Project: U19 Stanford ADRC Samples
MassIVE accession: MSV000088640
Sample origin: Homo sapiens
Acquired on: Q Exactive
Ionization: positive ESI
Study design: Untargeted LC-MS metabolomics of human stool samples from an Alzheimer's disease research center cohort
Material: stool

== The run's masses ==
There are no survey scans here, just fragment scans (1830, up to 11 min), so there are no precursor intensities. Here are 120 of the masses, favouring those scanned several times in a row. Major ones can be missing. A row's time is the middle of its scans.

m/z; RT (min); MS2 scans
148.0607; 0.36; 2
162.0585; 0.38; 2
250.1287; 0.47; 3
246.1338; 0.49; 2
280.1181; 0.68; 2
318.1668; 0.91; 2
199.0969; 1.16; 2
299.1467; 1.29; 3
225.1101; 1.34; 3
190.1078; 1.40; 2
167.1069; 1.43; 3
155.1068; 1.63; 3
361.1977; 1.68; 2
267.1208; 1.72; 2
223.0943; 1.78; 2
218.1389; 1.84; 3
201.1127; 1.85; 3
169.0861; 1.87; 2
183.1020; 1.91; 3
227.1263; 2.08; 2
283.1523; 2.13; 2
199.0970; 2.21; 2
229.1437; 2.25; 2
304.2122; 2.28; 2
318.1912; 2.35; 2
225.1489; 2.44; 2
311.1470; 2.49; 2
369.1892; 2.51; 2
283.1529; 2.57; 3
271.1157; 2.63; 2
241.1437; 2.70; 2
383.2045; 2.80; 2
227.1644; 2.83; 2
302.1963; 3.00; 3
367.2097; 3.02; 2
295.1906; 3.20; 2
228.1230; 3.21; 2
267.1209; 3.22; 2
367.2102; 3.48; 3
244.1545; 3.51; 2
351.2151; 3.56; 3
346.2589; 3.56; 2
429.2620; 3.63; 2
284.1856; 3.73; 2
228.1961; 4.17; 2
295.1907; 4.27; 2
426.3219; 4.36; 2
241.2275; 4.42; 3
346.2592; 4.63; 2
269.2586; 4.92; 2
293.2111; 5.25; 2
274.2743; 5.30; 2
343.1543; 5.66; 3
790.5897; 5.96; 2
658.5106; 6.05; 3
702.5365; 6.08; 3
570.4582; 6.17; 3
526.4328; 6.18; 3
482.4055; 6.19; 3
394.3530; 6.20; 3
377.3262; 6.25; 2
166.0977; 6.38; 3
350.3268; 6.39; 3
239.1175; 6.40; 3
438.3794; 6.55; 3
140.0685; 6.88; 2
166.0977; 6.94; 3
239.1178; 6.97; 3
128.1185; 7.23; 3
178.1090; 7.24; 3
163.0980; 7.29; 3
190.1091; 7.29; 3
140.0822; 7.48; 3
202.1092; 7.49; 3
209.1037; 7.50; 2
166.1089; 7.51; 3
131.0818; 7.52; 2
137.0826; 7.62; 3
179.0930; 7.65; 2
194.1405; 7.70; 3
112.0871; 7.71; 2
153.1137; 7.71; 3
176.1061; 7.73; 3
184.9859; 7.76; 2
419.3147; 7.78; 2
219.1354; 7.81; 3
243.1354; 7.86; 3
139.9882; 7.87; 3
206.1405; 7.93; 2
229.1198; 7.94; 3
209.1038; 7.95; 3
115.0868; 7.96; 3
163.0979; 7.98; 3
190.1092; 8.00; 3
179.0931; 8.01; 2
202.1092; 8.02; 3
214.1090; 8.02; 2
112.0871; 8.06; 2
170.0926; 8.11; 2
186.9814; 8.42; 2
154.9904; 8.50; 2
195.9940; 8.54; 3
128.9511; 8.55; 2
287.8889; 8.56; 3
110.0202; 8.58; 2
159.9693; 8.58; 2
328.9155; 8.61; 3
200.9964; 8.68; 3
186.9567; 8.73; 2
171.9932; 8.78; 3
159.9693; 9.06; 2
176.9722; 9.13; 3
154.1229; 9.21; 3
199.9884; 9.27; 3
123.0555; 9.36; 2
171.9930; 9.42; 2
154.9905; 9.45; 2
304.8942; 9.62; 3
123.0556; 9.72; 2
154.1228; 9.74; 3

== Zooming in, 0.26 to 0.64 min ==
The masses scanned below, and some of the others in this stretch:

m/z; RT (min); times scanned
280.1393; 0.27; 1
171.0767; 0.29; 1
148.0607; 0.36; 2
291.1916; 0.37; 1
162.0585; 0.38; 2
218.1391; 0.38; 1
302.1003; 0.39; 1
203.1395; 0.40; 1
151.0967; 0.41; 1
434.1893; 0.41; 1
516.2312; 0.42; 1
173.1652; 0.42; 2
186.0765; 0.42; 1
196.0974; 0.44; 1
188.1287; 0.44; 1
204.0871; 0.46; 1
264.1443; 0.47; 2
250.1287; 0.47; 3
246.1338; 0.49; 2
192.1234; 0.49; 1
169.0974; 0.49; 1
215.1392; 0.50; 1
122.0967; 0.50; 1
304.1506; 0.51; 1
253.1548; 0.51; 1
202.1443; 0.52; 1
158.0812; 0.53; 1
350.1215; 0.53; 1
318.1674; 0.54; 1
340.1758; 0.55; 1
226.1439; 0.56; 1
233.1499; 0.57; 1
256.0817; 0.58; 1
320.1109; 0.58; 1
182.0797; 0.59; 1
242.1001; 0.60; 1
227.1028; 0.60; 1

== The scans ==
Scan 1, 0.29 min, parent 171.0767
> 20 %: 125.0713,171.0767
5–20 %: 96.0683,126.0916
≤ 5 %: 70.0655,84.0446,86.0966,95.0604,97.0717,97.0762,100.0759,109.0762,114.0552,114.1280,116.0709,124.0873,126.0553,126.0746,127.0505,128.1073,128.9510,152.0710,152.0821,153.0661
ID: [M+H]+ of C7H10N2O3; best candidate, uncertain: 1-methyl-5-imidazolelactic acid, Cn1cncc1CC(O)C(=O)O. Class: Azoles.
Assigned peaks: m/z 171.0767 C7H11N2O3+ precursor | m/z 125.0713 C6H9N2O+ (loss of CH2O2) | m/z 116.0709 C5H10NO2+ (loss of C2HNO) | m/z 114.0552 C5H8NO2+ (loss of C2H3NO) | m/z 109.0762 C6H9N2+ (loss of CH2O3) | m/z 97.0762 C5H9N2+ (loss of C2H2O3) | m/z 70.0655 C4H8N+
Candidates for C7H10N2O3 [M+H]+, with the chance of each: 1-methyl-5-imidazolelactic acid, Cn1cncc1CC(O)C(=O)O: 0.64 | other: 0.36

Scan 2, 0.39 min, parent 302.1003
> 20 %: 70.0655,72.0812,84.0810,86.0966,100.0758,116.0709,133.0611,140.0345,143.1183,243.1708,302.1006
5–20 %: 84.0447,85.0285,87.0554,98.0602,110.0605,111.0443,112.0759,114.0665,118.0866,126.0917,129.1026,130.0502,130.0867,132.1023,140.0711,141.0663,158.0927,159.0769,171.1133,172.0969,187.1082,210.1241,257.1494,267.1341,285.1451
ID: Ion C11H21KNO6+, likely [M+K]+ of C11H21NO6; structure open. Class: Carboxylic acids and derivatives. This ion alone may not settle the call.
Assigned peaks: m/z 302.1006 C11H21KNO6+ precursor | m/z 172.0969 C8H14NO3+ | m/z 140.0711 C7H10NO2+ | m/z 140.0345 C6H6NO3+ | m/z 132.1023 C6H14NO2+ | m/z 130.0867 C6H12NO2+ | m/z 130.0502 C5H8NO3+ | m/z 126.0917 C7H12NO+ | m/z 118.0866 C5H12NO2+ | m/z 116.0709 C5H10NO2+ | m/z 112.0759 C6H10NO+ | m/z 111.0443 C6H7O2+ | m/z 110.0605 C6H8NO+ | m/z 100.0758 C5H10NO+ | m/z 98.0602 C5H8NO+ | m/z 86.0966 C5H12N+ | m/z 85.0285 C4H5O2+ | m/z 84.0810 C5H10N+ | m/z 84.0447 C4H6NO+ | m/z 72.0812 C4H10N+ | m/z 70.0655 C4H8N+

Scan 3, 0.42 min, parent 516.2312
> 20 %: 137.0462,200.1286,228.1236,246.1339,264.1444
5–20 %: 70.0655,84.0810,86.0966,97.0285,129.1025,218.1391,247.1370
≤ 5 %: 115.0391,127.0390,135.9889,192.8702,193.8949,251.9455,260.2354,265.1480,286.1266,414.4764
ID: Fragments with one fitting formula: 137.0462 C5H5N4O+, 129.1025 C6H13N2O+, 97.0285 C5H5O2+, 86.0966 C5H12N+, 84.0810 C5H10N+, 70.0655 C4H8N+. Commonly read as 86.0966 (leucine or isoleucine immonium), though other structures fit. Formula candidates: C22H38N5O5S2+ 0.20.

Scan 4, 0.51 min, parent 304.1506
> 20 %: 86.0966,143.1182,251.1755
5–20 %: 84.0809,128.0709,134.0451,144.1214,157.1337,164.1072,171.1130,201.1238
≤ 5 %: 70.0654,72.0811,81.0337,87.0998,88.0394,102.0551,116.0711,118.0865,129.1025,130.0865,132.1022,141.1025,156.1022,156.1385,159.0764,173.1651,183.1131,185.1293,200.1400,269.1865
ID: Ion C12H22N3O6+, likely [M+H]+ of C12H21N3O6; structure open.
Assigned peaks: m/z 201.1238 C9H17N2O3+ | m/z 200.1400 C9H18N3O2+ | m/z 171.1130 C8H15N2O2+ | m/z 164.1072 C10H14NO+ | m/z 157.1337 C8H17N2O+ | m/z 143.1182 C7H15N2O+ | m/z 134.0451 C4H8NO4+ | m/z 128.0709 C6H10NO2+ | m/z 86.0966 C5H12N+ | m/z 84.0809 C5H10N+
Candidates for C12H21N3O6 [M+H]+, with the chance of each: Gly-Ile-Asp, CCC(C)C(NC(=O)CN)C(=O)NC(CC(=O)O)C(=O)O: 0.10 | Gly-Leu-Asp, CC(C)CC(NC(=O)CN)C(=O)NC(CC(=O)O)C(=O)O: 0.06 | other: 0.84

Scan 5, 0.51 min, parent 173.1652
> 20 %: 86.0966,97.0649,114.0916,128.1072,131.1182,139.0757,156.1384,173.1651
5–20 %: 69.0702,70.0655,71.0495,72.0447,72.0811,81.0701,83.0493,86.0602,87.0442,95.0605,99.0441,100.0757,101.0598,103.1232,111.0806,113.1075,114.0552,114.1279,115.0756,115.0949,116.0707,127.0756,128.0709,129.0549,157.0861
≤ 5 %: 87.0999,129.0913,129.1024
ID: Ion C9H21N2O+, likely [M+H]+ of C9H20N2O; structure open. Class: Carboximidic acids and derivatives.
Assigned peaks: m/z 173.1651 C9H21N2O+ precursor | m/z 156.1384 C9H18NO+ (loss of NH3) | m/z 131.1182 C6H15N2O+ (loss of C3H6) | m/z 129.1024 C6H13N2O+ (loss of C3H8) | m/z 128.1072 C7H14NO+ (loss of C2H7N) | m/z 114.1279 C7H16N+ (loss of C2H5NO) | m/z 114.0916 C6H12NO+ (loss of C3H9N) | m/z 113.1075 C6H13N2+ (loss of C3H8O) | m/z 103.1232 C5H15N2+ (loss of C4H6O) | m/z 100.0757 C5H10NO+ (loss of C4H11N) | m/z 86.0966 C5H12N+ (loss of C4H9NO) | m/z 86.0602 C4H8NO+ (loss of C5H13N) | m/z 83.0493 C5H7O+ | m/z 81.0701 C6H9+ | m/z 72.0811 C4H10N+ | m/z 72.0447 C3H6NO+ | m/z 71.0495 C4H7O+ | m/z 70.0655 C4H8N+ | m/z 69.0702 C5H9+
Candidates for C9H20N2O [M+H]+, with the chance of each: N-(5-aminopentyl)butanamide, CCCC(=O)NCCCCCN (in silico): 0.10 | N-(5-aminopentyl)-2-methylpropanamide, CC(C)C(=O)NCCCCCN: 0.09 | other: 0.81

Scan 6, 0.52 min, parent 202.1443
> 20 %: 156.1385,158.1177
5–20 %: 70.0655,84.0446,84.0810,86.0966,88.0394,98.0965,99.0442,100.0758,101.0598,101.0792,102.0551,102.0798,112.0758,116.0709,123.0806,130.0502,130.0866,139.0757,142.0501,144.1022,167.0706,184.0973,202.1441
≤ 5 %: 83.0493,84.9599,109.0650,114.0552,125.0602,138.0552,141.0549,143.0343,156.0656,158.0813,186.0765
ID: Ion C10H20NO3+, likely [M+H]+ of C10H19NO3; structure open. Class: Carboxylic acids and derivatives.
Assigned peaks: m/z 202.1441 C10H20NO3+ precursor | m/z 158.1177 C8H16NO2+ (loss of C2H4O) | m/z 158.0813 C7H12NO3+ (loss of C3H8) | m/z 156.1385 C9H18NO+ (loss of CH2O2) | m/z 144.1022 C7H14NO2+ (loss of C3H6O) | m/z 139.0757 C8H11O2+ | m/z 130.0866 C6H12NO2+ (loss of C4H8O) | m/z 130.0502 C5H8NO3+ (loss of C5H12) | m/z 125.0602 C7H9O2+ | m/z 123.0806 C8H11O+ | m/z 116.0709 C5H10NO2+ (loss of C5H10O) | m/z 114.0552 C5H8NO2+ (loss of C5H12O) | m/z 112.0758 C6H10NO+ (loss of C4H10O2) | m/z 109.0650 C7H9O+ | m/z 102.0551 C4H8NO2+ | m/z 101.0598 C5H9O2+ | m/z 100.0758 C5H10NO+ | m/z 99.0442 C5H7O2+ | m/z 98.0965 C6H12N+ | m/z 88.0394 C3H6NO2+ | m/z 86.0966 C5H12N+ | m/z 84.0810 C5H10N+ | m/z 84.0446 C4H6NO+ | m/z 83.0493 C5H7O+ | m/z 70.0655 C4H8N+
Candidates for C10H19NO3 [M+H]+, with the chance of each: CC(=O)CC(C)NC(C(=O)O)C(C)C: 0.07 | CC(=O)C(C)NC(CC(C)C)C(=O)O (in silico): 0.04 | CCC(C)C(NC(C)C(C)=O)C(=O)O (in silico): 0.03 | other: 0.86

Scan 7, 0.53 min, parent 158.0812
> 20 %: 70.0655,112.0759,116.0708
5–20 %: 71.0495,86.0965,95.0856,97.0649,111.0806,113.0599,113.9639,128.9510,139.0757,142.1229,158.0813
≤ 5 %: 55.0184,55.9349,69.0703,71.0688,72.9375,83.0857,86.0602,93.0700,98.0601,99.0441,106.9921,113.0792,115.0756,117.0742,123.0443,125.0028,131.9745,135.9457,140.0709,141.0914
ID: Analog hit: 4-Homoectoine | CC1=NC(C(=O)O)CCCN1 | [M+H]+ | delta +0.9840 | +O -HN. That gives C7H11NO3 ([M+H]+). Treat the relationship as a lead only.
Assigned peaks: m/z 158.0813 C7H12NO3+ precursor | m/z 140.0709 C7H10NO2+ (loss of H2O) | m/z 116.0708 C5H10NO2+ (loss of C2H2O) | m/z 112.0759 C6H10NO+ (loss of CH2O2) | m/z 99.0441 C5H7O2+ (loss of C2H5NO) | m/z 98.0601 C5H8NO+ (loss of C2H4O2) | m/z 97.0649 C6H9O+ (loss of CH3NO2) | m/z 71.0495 C4H7O+ (loss of C3H5NO2) | m/z 70.0655 C4H8N+ (loss of C3H4O3)

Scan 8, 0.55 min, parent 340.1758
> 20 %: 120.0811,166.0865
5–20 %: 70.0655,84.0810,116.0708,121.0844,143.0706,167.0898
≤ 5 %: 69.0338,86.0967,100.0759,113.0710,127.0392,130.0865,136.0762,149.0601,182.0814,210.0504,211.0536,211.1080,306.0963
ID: Ion formula probably C17H26NO6+.
Assigned peaks: m/z 166.0865 C9H12NO2+ | m/z 143.0706 C7H11O3+ | m/z 120.0811 C8H10N+ | m/z 116.0708 C5H10NO2+ | m/z 84.0810 C5H10N+ | m/z 70.0655 C4H8N+

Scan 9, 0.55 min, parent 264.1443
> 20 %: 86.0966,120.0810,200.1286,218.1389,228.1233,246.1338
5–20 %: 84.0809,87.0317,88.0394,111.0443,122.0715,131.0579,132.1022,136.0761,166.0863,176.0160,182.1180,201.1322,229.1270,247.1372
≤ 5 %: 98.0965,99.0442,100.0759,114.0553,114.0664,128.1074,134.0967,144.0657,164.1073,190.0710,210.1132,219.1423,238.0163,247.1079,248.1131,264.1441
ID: Appears at about the same time as scan 2, and together they fit one molecule, C11H21NO6, as [M+K]+ there and [M+H]+ here. The ion is then C11H22NO6+.
Assigned peaks: m/z 264.1441 C11H22NO6+ precursor | m/z 246.1338 C11H20NO5+ (loss of H2O) | m/z 228.1233 C11H18NO4+ (loss of 2 H2O) | m/z 218.1389 C10H20NO4+ (loss of CH2O2) | m/z 210.1132 C11H16NO3+ (loss of 3 H2O) | m/z 200.1286 C10H18NO3+ (loss of CH2O2 + H2O) | m/z 182.1180 C10H16NO2+ | m/z 166.0863 C9H12NO2+ | m/z 164.1073 C10H14NO+ | m/z 136.0761 C8H10NO+ | m/z 132.1022 C6H14NO2+ | m/z 120.0810 C8H10N+ | m/z 111.0443 C6H7O2+ | m/z 88.0394 C3H6NO2+ | m/z 86.0966 C5H12N+ | m/z 84.0809 C5H10N+
Candidates for C11H21NO6 [M+H]+, with the chance of each: CC(C)CC(NCC(=O)C(O)C(O)CO)C(=O)O: 0.19 | CC(C)CC(NCC1(O)OCC(O)C1O)C(=O)O (in silico): 0.11 | CCC(C)C(NCC(=O)C(O)C(O)CO)C(=O)O: 0.04 | other: 0.66

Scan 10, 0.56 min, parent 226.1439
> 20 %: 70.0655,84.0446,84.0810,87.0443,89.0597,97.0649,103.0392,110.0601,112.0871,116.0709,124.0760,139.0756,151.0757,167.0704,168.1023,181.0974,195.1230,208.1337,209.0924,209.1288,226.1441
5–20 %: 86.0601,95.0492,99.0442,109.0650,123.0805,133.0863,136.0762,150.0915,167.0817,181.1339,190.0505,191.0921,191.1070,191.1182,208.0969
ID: Ion C12H20NO3+, likely [M+H]+ of C12H19NO3; structure open.
Assigned peaks: m/z 226.1441 C12H20NO3+ precursor | m/z 208.1337 C12H18NO2+ (loss of H2O) | m/z 191.1070 C12H15O2+ (loss of H2O + NH3) | m/z 168.1023 C9H14NO2+ (loss of C3H6O) | m/z 167.0704 C9H11O3+ (loss of C3H9N) | m/z 151.0757 C9H11O2+ (loss of C3H9NO) | m/z 150.0915 C9H12NO+ (loss of C3H8O2) | m/z 139.0756 C8H11O2+ (loss of C4H9NO) | m/z 136.0762 C8H10NO+ (loss of C4H10O2) | m/z 124.0760 C7H10NO+ | m/z 123.0805 C8H11O+ | m/z 116.0709 C5H10NO2+ | m/z 110.0601 C6H8NO+ | m/z 109.0650 C7H9O+ | m/z 103.0392 C4H7O3+ | m/z 99.0442 C5H7O2+ | m/z 97.0649 C6H9O+ | m/z 95.0492 C6H7O+ | m/z 87.0443 C4H7O2+ | m/z 86.0601 C4H8NO+ | m/z 84.0810 C5H10N+ | m/z 84.0446 C4H6NO+ | m/z 70.0655 C4H8N+

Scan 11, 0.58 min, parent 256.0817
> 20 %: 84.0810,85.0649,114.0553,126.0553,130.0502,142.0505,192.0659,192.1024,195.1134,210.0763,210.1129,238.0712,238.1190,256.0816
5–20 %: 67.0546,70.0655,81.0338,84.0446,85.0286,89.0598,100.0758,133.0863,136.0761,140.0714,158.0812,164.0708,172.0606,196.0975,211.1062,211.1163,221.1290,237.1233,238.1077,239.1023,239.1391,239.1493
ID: Ion C11H14NO6+, likely [M+H]+ of C11H13NO6; structure open. Class: Carboxylic acids and derivatives.
Assigned peaks: m/z 256.0816 C11H14NO6+ precursor | m/z 238.0712 C11H12NO5+ (loss of H2O) | m/z 210.0763 C10H12NO4+ (loss of CH2O2) | m/z 192.0659 C10H10NO3+ (loss of CH2O2 + H2O) | m/z 172.0606 C7H10NO4+ (loss of C4H4O2) | m/z 164.0708 C9H10NO2+ (loss of C2H4O4) | m/z 158.0812 C7H12NO3+ (loss of C4H2O3) | m/z 142.0505 C6H8NO3+ | m/z 140.0714 C7H10NO2+ | m/z 136.0761 C8H10NO+ | m/z 130.0502 C5H8NO3+ | m/z 126.0553 C6H8NO2+ | m/z 114.0553 C5H8NO2+ | m/z 100.0758 C5H10NO+ | m/z 89.0598 C4H9O2+ | m/z 85.0649 C5H9O+ | m/z 85.0286 C4H5O2+ | m/z 84.0810 C5H10N+ | m/z 84.0446 C4H6NO+ | m/z 81.0338 C5H5O+ | m/z 70.0655 C4H8N+ | m/z 67.0546 C5H7+

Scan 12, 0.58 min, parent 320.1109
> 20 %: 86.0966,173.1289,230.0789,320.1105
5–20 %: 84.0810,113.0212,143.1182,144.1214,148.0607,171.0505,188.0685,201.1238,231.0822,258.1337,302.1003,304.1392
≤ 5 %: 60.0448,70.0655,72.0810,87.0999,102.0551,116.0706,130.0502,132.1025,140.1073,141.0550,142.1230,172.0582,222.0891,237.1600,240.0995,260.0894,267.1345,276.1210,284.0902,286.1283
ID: Ion C14H19NNaO6+, likely [M+Na]+ of C14H19NO6; structure open. Class: Carboxylic acids and derivatives.
Assigned peaks: m/z 320.1105 C14H19NNaO6+ precursor | m/z 302.1003 C14H17NNaO5+ (loss of H2O) | m/z 276.1210 C13H19NNaO4+ (loss of CO2) | m/z 260.0894 C12H15NNaO4+ (loss of C2H4O2) | m/z 240.0995 C13H15NNaO2+ (loss of CH4O4) | m/z 230.0789 C11H13NNaO3+ (loss of C3H6O3) | m/z 188.0685 C9H11NNaO2+ | m/z 172.0582 C5H11NNaO4+ | m/z 148.0607 C5H10NO4+ | m/z 142.1230 C8H16NO+ | m/z 141.0550 C7H9O3+ | m/z 140.1073 C8H14NO+ | m/z 132.1025 C6H14NO2+ | m/z 130.0502 C5H8NO3+ | m/z 116.0706 C5H10NO2+ | m/z 113.0212 C3H6NaO3+ | m/z 102.0551 C4H8NO2+ | m/z 86.0966 C5H12N+ | m/z 84.0810 C5H10N+ | m/z 72.0810 C4H10N+ | m/z 70.0655 C4H8N+ | m/z 60.0448 C2H6NO+
Candidates for C14H19NO6 [M+Na]+, with the chance of each: O=C(O)C(Cc1ccccc1)NCC(=O)C(O)C(O)CO: 0.15 | O=CC(NC(Cc1ccccc1)C(=O)O)C(O)C(O)CO (in silico): 0.05 | other: 0.80

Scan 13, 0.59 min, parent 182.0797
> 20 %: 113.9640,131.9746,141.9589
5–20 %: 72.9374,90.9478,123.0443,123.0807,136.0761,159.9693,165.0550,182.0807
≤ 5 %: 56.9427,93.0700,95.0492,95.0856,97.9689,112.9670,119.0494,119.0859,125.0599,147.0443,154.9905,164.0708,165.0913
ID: Fragments with one fitting formula: 136.0761 C8H10NO+, 123.0807 C8H11O+, 123.0443 C7H7O2+. Commonly read as 136.0761 (tyrosine immonium), though other structures fit.

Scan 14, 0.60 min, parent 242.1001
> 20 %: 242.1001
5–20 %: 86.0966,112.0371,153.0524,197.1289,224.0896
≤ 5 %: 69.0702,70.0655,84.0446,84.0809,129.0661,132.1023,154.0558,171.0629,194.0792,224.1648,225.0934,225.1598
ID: [M+Na]+ of C9H17NO5, probably pantothenic acid, CC(C)(CO)C(O)C(=O)NCCC(=O)O.
Assigned peaks: m/z 242.1001 C9H17NNaO5+ precursor | m/z 224.0896 C9H15NNaO4+ (loss of H2O) | m/z 194.0792 C8H13NNaO3+ (loss of CH4O2) | m/z 171.0629 C6H12NaO4+ (loss of C3H5NO) | m/z 153.0524 C6H10NaO3+ (loss of C3H7NO2) | m/z 132.1023 C6H14NO2+ | m/z 112.0371 C3H7NNaO2+ | m/z 86.0966 C5H12N+ | m/z 84.0809 C5H10N+ | m/z 84.0446 C4H6NO+ | m/z 70.0655 C4H8N+ | m/z 69.0702 C5H9+
Candidates for C9H17NO5 [M+Na]+, with the chance of each: pantothenic acid, CC(C)(CO)C(O)C(=O)NCCC(=O)O: 0.77 | other: 0.23

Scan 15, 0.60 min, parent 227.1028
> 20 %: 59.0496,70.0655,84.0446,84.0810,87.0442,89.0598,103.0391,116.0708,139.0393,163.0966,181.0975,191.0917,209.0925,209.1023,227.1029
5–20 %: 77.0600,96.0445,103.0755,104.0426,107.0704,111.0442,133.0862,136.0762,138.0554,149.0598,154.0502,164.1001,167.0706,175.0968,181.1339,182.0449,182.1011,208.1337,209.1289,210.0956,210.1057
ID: Ion C10H15N2O4+, likely [M+H]+ of C10H14N2O4; structure open. Class: Carboxylic acids and derivatives.
Assigned peaks: m/z 227.1029 C10H15N2O4+ precursor | m/z 209.0925 C10H13N2O3+ (loss of H2O) | m/z 182.0449 C8H8NO4+ (loss of C2H7N) | m/z 181.0975 C9H13N2O2+ (loss of CH2O2) | m/z 167.0706 C9H11O3+ (loss of CH4N2O) | m/z 154.0502 C7H8NO3+ (loss of C3H7NO) | m/z 149.0598 C9H9O2+ (loss of CH6N2O2) | m/z 139.0393 C7H7O3+ (loss of C3H8N2O) | m/z 138.0554 C7H8NO2+ (loss of C3H7NO2) | m/z 136.0762 C8H10NO+ (loss of C2H5NO3) | m/z 133.0862 C6H13O3+ (loss of C4H2N2O) | m/z 116.0708 C5H10NO2+ | m/z 111.0442 C6H7O2+ | m/z 107.0704 C4H11O3+ | m/z 103.0755 C5H11O2+ | m/z 103.0391 C4H7O3+ | m/z 96.0445 C5H6NO+ | m/z 89.0598 C4H9O2+ | m/z 87.0442 C4H7O2+ | m/z 84.0810 C5H10N+ | m/z 84.0446 C4H6NO+ | m/z 77.0600 C3H9O2+ | m/z 70.0655 C4H8N+ | m/z 59.0496 C3H7O+

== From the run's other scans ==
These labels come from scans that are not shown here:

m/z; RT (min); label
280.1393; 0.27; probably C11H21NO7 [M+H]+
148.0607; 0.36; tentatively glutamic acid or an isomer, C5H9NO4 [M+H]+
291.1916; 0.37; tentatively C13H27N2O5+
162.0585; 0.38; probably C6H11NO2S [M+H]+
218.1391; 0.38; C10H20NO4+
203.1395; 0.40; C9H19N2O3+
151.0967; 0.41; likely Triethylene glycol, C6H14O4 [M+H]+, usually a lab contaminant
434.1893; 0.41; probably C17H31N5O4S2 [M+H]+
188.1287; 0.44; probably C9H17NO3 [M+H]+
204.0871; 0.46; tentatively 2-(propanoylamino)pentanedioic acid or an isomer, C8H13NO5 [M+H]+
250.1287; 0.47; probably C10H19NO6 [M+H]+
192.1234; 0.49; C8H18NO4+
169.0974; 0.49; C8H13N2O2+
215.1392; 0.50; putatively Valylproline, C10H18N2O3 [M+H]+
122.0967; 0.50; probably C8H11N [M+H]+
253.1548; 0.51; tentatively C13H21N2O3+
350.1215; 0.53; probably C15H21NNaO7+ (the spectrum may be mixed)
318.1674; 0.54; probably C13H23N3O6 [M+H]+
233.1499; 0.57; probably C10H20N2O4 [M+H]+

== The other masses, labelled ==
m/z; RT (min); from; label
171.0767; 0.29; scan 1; tentatively 1-methyl-5-imidazolelactic acid, C7H10N2O3 [M+H]+
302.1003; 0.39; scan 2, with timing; probably [M+K]+ of the molecule that gives 264.1443 (C11H21NO6)
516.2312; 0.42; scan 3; no label
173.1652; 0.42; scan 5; probably C9H20N2O [M+H]+
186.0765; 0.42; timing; probably [M+H-H2O]+ of the molecule that gives 204.0871 (tentatively 2-(propanoylamino)pentanedioic acid or an isomer)
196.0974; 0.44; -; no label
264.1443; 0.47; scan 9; probably C11H21NO6 [M+H]+
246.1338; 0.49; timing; probably [M+H-H2O]+ of the molecule that gives 264.1443 (C11H21NO6)
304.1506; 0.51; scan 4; probably C12H21N3O6 [M+H]+
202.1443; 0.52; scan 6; probably C10H19NO3 [M+H]+
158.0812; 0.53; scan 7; probably C7H11NO3 [M+H]+
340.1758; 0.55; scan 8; tentatively C17H26NO6+
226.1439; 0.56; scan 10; probably C12H19NO3 [M+H]+
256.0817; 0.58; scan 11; probably C11H13NO6 [M+H]+
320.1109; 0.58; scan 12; probably C14H19NO6 [M+Na]+
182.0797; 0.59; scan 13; no label
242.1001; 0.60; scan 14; likely pantothenic acid, C9H17NO5 [M+Na]+
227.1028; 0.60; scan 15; probably C10H14N2O4 [M+H]+

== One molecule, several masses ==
- At 0.46 min, 2 masses probably come from one molecule, tentatively 2-(propanoylamino)pentanedioic acid or an isomer (C8H13NO5): 204.0871 [M+H]+ and 186.0765 [M+H-H2O]+.
- At 0.47 min, 3 masses probably come from one molecule, C11H21NO6: 264.1443 [M+H]+, 302.1003 [M+K]+ and 246.1338 [M+H-H2O]+.